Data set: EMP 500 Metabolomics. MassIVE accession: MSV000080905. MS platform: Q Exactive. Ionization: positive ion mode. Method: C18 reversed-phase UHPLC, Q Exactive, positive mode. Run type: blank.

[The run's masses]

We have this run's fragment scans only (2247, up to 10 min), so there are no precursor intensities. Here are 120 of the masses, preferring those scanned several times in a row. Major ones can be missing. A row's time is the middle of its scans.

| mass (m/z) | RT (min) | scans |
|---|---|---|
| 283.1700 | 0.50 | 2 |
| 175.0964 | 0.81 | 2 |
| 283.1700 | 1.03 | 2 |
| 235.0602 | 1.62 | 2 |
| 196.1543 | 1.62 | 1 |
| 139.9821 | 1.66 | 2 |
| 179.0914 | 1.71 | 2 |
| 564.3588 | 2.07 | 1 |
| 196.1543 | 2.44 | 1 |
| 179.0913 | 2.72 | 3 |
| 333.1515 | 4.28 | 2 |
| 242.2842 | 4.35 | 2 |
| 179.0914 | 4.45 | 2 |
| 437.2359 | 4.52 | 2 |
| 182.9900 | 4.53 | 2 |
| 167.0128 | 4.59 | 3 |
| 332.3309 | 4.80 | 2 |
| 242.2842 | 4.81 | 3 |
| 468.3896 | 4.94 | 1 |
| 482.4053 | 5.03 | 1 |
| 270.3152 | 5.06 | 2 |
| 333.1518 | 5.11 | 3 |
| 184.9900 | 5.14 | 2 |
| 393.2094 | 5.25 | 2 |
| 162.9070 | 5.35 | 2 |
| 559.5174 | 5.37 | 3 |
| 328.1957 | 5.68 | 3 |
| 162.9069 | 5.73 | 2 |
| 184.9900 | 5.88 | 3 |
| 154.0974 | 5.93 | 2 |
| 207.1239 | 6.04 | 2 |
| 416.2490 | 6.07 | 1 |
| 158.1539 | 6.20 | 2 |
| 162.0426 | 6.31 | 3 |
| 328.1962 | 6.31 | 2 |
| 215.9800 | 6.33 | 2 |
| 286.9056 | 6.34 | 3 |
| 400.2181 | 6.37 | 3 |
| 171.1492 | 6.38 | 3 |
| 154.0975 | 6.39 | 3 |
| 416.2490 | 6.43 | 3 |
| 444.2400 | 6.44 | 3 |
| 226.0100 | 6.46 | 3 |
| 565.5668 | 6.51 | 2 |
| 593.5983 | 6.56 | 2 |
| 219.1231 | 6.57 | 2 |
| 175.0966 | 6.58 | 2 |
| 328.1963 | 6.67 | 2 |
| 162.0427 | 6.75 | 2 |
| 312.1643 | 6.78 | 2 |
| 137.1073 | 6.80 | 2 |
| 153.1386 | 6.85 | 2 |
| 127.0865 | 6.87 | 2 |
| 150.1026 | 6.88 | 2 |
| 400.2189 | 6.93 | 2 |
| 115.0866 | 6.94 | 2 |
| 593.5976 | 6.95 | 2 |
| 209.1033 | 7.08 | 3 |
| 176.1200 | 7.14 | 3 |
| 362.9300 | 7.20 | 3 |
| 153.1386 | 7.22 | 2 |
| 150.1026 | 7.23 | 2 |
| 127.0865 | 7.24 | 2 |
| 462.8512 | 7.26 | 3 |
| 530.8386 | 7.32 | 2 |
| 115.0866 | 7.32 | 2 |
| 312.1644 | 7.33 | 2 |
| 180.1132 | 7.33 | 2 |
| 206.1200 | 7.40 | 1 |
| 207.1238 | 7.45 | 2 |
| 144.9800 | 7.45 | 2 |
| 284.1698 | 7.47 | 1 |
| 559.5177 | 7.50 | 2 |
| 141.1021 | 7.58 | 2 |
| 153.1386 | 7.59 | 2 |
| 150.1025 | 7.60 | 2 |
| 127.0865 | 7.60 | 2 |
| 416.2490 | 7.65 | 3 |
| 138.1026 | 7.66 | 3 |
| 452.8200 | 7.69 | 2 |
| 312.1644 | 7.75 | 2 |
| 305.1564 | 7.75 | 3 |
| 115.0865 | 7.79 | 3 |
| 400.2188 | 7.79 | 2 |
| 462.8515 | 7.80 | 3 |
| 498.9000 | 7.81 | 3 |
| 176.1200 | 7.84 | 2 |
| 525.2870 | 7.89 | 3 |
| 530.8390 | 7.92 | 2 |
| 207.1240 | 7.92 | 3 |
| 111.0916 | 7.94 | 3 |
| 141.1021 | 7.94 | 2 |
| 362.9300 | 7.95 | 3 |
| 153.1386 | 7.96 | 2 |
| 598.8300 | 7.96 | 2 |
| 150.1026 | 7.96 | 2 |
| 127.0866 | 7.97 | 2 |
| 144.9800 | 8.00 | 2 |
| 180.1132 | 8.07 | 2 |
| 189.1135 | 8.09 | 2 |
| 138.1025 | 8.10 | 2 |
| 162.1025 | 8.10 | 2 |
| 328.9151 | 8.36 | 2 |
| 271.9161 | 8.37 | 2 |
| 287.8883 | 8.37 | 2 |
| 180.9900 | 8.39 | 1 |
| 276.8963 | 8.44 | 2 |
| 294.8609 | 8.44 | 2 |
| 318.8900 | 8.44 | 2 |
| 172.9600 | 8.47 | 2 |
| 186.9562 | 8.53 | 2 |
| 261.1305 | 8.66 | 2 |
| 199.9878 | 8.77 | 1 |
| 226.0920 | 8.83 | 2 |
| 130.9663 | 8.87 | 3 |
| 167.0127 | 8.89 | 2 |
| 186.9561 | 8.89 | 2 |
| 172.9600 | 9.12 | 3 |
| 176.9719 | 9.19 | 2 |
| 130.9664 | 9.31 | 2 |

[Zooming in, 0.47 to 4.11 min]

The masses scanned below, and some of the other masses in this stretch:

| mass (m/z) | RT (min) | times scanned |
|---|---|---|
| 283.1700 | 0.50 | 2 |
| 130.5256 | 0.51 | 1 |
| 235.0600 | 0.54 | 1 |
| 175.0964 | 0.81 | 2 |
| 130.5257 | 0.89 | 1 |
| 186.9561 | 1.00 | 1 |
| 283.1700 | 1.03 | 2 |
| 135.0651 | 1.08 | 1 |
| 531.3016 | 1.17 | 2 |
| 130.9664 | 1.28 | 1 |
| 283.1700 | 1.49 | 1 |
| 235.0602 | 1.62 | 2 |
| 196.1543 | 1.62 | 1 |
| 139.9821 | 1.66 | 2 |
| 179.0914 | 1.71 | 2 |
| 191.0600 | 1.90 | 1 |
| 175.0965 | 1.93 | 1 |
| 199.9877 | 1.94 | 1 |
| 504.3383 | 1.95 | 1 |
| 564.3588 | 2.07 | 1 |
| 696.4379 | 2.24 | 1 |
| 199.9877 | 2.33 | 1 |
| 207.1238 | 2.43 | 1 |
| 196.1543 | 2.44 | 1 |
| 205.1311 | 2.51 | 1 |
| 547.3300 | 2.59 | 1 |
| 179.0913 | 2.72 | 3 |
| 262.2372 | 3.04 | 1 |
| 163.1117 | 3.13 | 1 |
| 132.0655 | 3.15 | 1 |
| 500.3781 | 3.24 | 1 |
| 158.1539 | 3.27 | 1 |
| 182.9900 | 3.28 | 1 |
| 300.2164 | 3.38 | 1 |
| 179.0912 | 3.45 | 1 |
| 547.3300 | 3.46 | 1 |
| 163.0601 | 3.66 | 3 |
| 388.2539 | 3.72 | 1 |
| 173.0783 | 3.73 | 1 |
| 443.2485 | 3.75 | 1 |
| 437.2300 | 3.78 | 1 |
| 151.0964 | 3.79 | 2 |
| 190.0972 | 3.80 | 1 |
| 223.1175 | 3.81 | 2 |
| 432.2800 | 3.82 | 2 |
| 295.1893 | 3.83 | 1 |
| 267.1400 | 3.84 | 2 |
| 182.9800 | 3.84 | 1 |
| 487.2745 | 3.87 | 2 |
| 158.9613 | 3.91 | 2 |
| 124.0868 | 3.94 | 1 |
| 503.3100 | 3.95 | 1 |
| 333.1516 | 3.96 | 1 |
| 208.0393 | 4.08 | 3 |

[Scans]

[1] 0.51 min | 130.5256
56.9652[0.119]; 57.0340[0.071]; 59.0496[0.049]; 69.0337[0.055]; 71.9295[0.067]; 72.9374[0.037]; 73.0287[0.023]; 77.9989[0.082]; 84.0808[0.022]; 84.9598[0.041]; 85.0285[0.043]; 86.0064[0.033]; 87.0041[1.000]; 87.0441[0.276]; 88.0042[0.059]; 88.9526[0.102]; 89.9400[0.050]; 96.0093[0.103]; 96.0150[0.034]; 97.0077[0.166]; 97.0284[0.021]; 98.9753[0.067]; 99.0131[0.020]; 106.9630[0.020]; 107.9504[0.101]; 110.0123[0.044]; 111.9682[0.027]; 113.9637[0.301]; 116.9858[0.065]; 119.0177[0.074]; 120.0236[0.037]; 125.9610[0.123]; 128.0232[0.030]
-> Formula: undetermined. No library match.

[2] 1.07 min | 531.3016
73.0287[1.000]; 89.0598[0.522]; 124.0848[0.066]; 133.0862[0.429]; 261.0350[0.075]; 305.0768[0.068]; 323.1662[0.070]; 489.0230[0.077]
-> Best ion formula, uncertain: C23H47O13+. Confidence 0.70.
Candidates for C23H46O13 [M+H]+, with the chance of each:
- O=C(O)CCOCCOCCOCCOCCOCCOCCOCCOCCOCCOCCO: 0.11
- O=COCCOCCOCCOCCOCCOCCOCCOCCOCCOCCOCCO (in silico): 0.07
- COC(=O)COCCOCCOCCOCCOCCOCCOCCOCCOCCOCCO: 0.06
- other: 0.76
Peaks:
- 89.0598 C4H9O2+
- 73.0287 C3H5O2+

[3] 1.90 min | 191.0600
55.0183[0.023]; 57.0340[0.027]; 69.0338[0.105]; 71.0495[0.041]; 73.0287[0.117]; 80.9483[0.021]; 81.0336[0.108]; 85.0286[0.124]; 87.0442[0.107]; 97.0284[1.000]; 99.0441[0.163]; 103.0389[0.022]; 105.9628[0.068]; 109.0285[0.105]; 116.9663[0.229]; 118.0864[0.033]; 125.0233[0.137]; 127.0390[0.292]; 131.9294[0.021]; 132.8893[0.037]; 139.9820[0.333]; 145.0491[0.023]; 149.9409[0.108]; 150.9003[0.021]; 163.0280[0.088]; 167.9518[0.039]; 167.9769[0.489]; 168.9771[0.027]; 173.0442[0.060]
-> Fragments with one fitting formula: 87.0442 C4H7O2+, 85.0286 C4H5O2+, 73.0287 C3H5O2+, 69.0338 C4H5O+. Formula: undetermined. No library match.

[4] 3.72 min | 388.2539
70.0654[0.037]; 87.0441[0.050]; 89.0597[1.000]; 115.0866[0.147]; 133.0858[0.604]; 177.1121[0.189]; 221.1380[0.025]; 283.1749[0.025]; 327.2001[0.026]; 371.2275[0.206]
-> [M+NH4]+ of C16H34O9, probably Octaethylene glycol, OCCOCCOCCOCCOCCOCCOCCOCCO. Confidence 0.90. Class: Organooxygen compounds.
Candidates for C16H34O9 [M+NH4]+, with the chance of each:
- Octaethylene glycol, OCCOCCOCCOCCOCCOCCOCCOCCO: 0.90
- other: 0.10
Peaks:
- 371.2275 C16H35O9+
- 177.1121 C8H17O4+
- 89.0597 C4H9O2+
- 87.0441 C4H7O2+

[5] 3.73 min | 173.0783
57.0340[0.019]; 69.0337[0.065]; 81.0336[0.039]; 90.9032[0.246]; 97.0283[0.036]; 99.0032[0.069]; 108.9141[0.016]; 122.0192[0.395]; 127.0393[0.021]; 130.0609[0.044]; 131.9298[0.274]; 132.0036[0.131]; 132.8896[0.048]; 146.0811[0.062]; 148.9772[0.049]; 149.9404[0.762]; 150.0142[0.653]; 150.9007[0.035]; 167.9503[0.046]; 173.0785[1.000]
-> Best ion formula, uncertain: C6H14NaO4+. A better scan would help confirm this. Some main peaks are unassigned, so the spectrum may be mixed.

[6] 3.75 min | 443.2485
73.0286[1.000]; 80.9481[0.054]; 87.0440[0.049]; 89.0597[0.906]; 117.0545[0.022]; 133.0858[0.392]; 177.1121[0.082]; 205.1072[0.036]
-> C19H39O11+; most likely C19H38O11 as [M+H]+. No structure assigned. Confidence 0.76.
Candidates for C19H38O11 [M+H]+, with the chance of each:
- O=COCCOCCOCCOCCOCCOCCOCCOCCOCCO (in silico): 0.17
- O=C(O)CCOCCOCCOCCOCCOCCOCCOCCOCCO: 0.05
- other: 0.78
Peaks:
- 177.1121 C8H17O4+
- 89.0597 C4H9O2+
- 87.0440 C4H7O2+
- 73.0286 C3H5O2+

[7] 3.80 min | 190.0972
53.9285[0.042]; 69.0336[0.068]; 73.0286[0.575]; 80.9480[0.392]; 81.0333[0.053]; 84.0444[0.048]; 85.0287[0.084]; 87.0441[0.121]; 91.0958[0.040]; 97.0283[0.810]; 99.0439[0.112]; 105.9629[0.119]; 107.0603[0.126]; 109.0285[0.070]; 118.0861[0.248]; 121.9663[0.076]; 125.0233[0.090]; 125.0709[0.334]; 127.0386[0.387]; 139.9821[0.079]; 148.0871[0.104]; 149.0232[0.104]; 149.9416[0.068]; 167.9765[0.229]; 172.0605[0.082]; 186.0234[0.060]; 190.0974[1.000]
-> Ion formula C10H12N3O+; adduct and structure open. A better scan would help confirm this.

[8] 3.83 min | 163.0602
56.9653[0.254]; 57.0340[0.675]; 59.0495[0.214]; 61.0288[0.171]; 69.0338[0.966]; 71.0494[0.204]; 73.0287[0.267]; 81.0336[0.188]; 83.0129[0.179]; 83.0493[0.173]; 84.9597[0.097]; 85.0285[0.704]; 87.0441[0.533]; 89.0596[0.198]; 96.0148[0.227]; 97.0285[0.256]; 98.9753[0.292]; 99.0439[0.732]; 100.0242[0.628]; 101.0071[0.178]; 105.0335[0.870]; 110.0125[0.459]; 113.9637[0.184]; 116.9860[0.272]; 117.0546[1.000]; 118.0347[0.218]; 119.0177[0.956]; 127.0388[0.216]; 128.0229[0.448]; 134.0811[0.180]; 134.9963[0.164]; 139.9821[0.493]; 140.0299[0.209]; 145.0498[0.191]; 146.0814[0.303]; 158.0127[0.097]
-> Best ion formula, uncertain: C6H11O5+. Confidence 0.87.
Peaks:
- 145.0498 C6H9O4+
- 127.0388 C6H7O3+
- 117.0546 C5H9O3+
- 99.0439 C5H7O2+
- 97.0285 C5H5O2+
- 89.0596 C4H9O2+
- 87.0441 C4H7O2+
- 85.0285 C4H5O2+
- 83.0493 C5H7O+
- 83.0129 C4H3O2+
- 81.0336 C5H5O+
- 73.0287 C3H5O2+
- 71.0494 C4H7O+
- 69.0338 C4H5O+
- 61.0288 C2H5O2+
- 59.0495 C3H7O+
- 57.0340 C3H5O+

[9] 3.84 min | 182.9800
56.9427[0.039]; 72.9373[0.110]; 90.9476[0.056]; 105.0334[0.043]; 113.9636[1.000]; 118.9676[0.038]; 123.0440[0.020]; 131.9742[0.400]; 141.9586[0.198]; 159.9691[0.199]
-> Reads as inorganic or metal-containing ion. Confidence 0.80.

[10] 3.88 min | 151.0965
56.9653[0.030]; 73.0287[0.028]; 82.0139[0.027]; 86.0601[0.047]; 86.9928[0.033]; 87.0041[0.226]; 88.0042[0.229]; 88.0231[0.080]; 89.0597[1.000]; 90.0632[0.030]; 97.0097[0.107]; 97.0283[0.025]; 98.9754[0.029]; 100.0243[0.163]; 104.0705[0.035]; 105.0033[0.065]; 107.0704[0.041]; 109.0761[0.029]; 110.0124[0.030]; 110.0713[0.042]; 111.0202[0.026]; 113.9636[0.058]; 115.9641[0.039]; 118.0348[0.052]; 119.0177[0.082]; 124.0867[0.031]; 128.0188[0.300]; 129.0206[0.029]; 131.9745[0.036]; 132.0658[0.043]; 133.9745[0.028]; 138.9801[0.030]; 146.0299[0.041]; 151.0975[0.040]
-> [M+H]+ of C6H14O4, probably Triethylene glycol, OCCOCCOCCO. Some main peaks are unassigned, so the spectrum may be mixed.

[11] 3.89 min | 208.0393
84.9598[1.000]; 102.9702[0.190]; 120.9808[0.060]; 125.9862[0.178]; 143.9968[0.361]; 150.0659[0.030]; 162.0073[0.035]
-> Probably not a sample metabolite as such: calcium adduct ion, CaC7H10N3O2+. Confidence 0.80.

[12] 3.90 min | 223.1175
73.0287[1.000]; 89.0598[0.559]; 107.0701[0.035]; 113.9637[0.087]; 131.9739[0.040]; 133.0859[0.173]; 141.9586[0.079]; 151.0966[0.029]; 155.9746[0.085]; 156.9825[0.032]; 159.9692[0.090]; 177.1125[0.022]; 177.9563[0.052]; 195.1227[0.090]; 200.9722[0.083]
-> [M+H]+ of C9H18O6; best candidate, uncertain: 2-[2-[2-(2-hydroxyethoxy)ethoxy]ethoxy]ethyl formate, O=COCCOCCOCCOCCO. Confidence 0.51. Class: Carboxylic acids and derivatives.
Candidates for C9H18O6 [M+H]+, with the chance of each:
- 2-[2-[2-(2-hydroxyethoxy)ethoxy]ethoxy]ethyl formate, O=COCCOCCOCCOCCO: 0.51
- other: 0.49
Peaks:
- 195.1227 C8H19O5+
- 89.0598 C4H9O2+
- 73.0287 C3H5O2+

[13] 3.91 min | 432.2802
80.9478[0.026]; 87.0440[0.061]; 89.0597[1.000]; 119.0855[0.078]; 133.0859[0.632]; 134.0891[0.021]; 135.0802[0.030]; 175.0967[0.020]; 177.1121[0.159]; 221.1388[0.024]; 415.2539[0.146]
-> [M+NH4]+ of C18H38O10, probably Nonaethylene glycol, OCCOCCOCCOCCOCCOCCOCCOCCOCCO. Confidence 0.88. Class: Organooxygen compounds.
Candidates for C18H38O10 [M+NH4]+, with the chance of each:
- Nonaethylene glycol, OCCOCCOCCOCCOCCOCCOCCOCCOCCO: 0.88
- other: 0.12
Peaks:
- 415.2539 C18H39O10+
- 177.1121 C8H17O4+
- 119.0855 C9H11+
- 89.0597 C4H9O2+
- 87.0440 C4H7O2+

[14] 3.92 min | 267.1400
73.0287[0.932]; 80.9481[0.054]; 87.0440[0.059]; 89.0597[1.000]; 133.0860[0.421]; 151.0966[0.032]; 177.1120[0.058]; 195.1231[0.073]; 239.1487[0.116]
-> Fragments with one fitting formula: 89.0597 C4H9O2+, 87.0440 C4H7O2+, 73.0287 C3H5O2+. Often a marker: 89.0597 (polyethylene glycol unit); isomers are possible. Formula: undetermined. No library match.

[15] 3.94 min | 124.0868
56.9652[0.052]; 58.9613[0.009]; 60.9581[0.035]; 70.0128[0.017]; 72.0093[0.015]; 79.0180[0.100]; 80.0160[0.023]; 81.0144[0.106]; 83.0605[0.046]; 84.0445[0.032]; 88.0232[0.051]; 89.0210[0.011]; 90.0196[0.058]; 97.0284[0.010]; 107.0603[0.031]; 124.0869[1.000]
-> Ion formula C6H10N3+; adduct and structure open.

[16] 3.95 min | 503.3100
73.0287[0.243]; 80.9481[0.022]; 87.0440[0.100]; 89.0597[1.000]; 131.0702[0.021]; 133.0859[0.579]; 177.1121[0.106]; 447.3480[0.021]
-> Best ion formula, uncertain: C28H43N2O6+. A better scan would help confirm this. Confidence 0.82.
Peaks:
- 87.0440 C4H7O2+
- 73.0287 C3H5O2+

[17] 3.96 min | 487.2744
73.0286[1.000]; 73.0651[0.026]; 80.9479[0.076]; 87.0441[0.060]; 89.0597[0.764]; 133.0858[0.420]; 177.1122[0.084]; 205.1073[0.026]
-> Best ion formula, uncertain: C21H43O12+. Confidence 0.54.
Candidates for C21H42O12 [M+H]+, with the chance of each:
- O=COCCOCCOCCOCCOCCOCCOCCOCCOCCOCCO (in silico): 0.14
- other: 0.86
Peaks:
- 177.1122 C8H17O4+
- 89.0597 C4H9O2+
- 87.0441 C4H7O2+
- 73.0286 C3H5O2+

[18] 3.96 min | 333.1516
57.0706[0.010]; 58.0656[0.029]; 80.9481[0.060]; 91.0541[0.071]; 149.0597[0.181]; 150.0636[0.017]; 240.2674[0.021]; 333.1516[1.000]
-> Best ion formula, uncertain: C18H22NO5+. The selected precursor is its M+1 isotope peak. Confidence 0.69.

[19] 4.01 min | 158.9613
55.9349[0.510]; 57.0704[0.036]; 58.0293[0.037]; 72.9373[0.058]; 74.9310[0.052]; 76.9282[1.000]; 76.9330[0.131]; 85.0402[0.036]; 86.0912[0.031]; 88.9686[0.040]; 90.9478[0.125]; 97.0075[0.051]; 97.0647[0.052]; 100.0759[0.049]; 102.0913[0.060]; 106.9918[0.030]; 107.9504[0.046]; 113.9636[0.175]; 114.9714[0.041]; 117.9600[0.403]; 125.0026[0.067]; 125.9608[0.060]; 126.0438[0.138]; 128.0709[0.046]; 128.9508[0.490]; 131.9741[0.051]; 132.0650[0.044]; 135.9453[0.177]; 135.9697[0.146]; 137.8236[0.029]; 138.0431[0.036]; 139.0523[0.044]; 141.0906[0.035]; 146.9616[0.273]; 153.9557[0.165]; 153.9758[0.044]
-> Reads as salt cluster ion. Confidence 0.80.

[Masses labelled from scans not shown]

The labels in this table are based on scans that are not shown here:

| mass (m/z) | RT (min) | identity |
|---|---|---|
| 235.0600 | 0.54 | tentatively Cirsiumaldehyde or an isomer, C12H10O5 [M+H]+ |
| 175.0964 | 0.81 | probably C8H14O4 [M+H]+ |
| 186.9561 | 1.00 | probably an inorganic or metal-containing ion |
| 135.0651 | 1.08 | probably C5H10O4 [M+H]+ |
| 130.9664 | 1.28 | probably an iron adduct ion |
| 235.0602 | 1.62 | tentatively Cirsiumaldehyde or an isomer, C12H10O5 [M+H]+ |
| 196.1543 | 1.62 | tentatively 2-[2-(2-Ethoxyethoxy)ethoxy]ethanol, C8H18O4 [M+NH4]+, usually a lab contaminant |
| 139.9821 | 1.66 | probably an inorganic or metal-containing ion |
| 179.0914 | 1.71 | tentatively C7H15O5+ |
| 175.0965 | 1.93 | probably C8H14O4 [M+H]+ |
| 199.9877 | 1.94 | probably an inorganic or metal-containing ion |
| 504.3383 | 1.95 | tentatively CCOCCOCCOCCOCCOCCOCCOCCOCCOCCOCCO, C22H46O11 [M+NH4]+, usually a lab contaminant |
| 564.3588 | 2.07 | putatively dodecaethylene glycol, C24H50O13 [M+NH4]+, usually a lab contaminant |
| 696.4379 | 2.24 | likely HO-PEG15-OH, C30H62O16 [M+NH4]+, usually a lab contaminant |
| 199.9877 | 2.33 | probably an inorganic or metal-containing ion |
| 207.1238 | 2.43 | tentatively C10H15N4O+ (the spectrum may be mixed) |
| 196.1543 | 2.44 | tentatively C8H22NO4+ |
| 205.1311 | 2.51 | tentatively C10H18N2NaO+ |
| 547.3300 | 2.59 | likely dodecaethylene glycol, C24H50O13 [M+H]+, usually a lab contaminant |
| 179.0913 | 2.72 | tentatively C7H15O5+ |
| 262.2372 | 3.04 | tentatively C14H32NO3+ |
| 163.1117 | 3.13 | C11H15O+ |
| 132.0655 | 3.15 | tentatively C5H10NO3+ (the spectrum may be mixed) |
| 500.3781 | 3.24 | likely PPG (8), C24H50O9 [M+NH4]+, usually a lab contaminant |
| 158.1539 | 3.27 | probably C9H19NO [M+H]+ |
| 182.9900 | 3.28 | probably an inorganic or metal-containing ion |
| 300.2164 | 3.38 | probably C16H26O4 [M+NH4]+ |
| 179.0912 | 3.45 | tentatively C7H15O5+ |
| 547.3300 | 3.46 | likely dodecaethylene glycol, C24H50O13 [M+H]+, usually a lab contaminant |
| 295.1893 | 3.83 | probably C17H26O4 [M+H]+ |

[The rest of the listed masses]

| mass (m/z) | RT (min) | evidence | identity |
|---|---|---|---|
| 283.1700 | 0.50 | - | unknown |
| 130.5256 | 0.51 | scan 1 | unknown |
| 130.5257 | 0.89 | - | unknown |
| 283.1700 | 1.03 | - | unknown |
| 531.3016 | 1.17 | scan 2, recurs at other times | tentatively C23H47O13+ (perhaps background, or a peak's tail) |
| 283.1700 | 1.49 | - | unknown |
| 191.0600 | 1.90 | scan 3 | unknown |
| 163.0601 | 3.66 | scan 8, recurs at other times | tentatively C6H11O5+ (perhaps background, or a peak's tail) |
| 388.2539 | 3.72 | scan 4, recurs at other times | likely Octaethylene glycol, C16H34O9 [M+NH4]+, usually a lab contaminant (perhaps background, or a peak's tail) |
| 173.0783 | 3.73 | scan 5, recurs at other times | tentatively C6H14NaO4+ (the spectrum may be mixed) (perhaps background, or a peak's tail) |
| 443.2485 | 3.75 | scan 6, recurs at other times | probably C19H38O11 [M+H]+ (perhaps background, or a peak's tail) |
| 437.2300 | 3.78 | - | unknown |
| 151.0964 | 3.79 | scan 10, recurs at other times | likely Triethylene glycol, C6H14O4 [M+H]+ (the spectrum may be mixed), usually a lab contaminant (perhaps background, or a peak's tail) |
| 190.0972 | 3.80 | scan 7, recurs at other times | probably C10H12N3O+ (perhaps background, or a peak's tail) |
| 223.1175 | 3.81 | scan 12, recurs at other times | tentatively 2-[2-[2-(2-hydroxyethoxy)ethoxy]ethoxy]ethyl formate, C9H18O6 [M+H]+, usually a lab contaminant (perhaps background, or a peak's tail) |
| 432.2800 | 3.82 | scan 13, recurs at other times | likely Nonaethylene glycol, C18H38O10 [M+NH4]+, usually a lab contaminant (perhaps background, or a peak's tail) |
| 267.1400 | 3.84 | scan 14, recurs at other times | unknown (perhaps background, or a peak's tail) |
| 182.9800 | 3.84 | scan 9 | probably an inorganic or metal-containing ion |
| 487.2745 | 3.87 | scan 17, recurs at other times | tentatively C21H43O12+ (perhaps background, or a peak's tail) |
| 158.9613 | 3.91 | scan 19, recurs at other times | probably a salt cluster ion (perhaps background, or a peak's tail) |
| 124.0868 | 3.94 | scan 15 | probably C6H10N3+ |
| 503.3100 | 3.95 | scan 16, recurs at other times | tentatively C28H43N2O6+ (perhaps background, or a peak's tail) |
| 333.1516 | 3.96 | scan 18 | perhaps an isotope peak of C18H22NO5+ |
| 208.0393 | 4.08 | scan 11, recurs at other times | probably a calcium adduct ion (perhaps background, or a peak's tail) |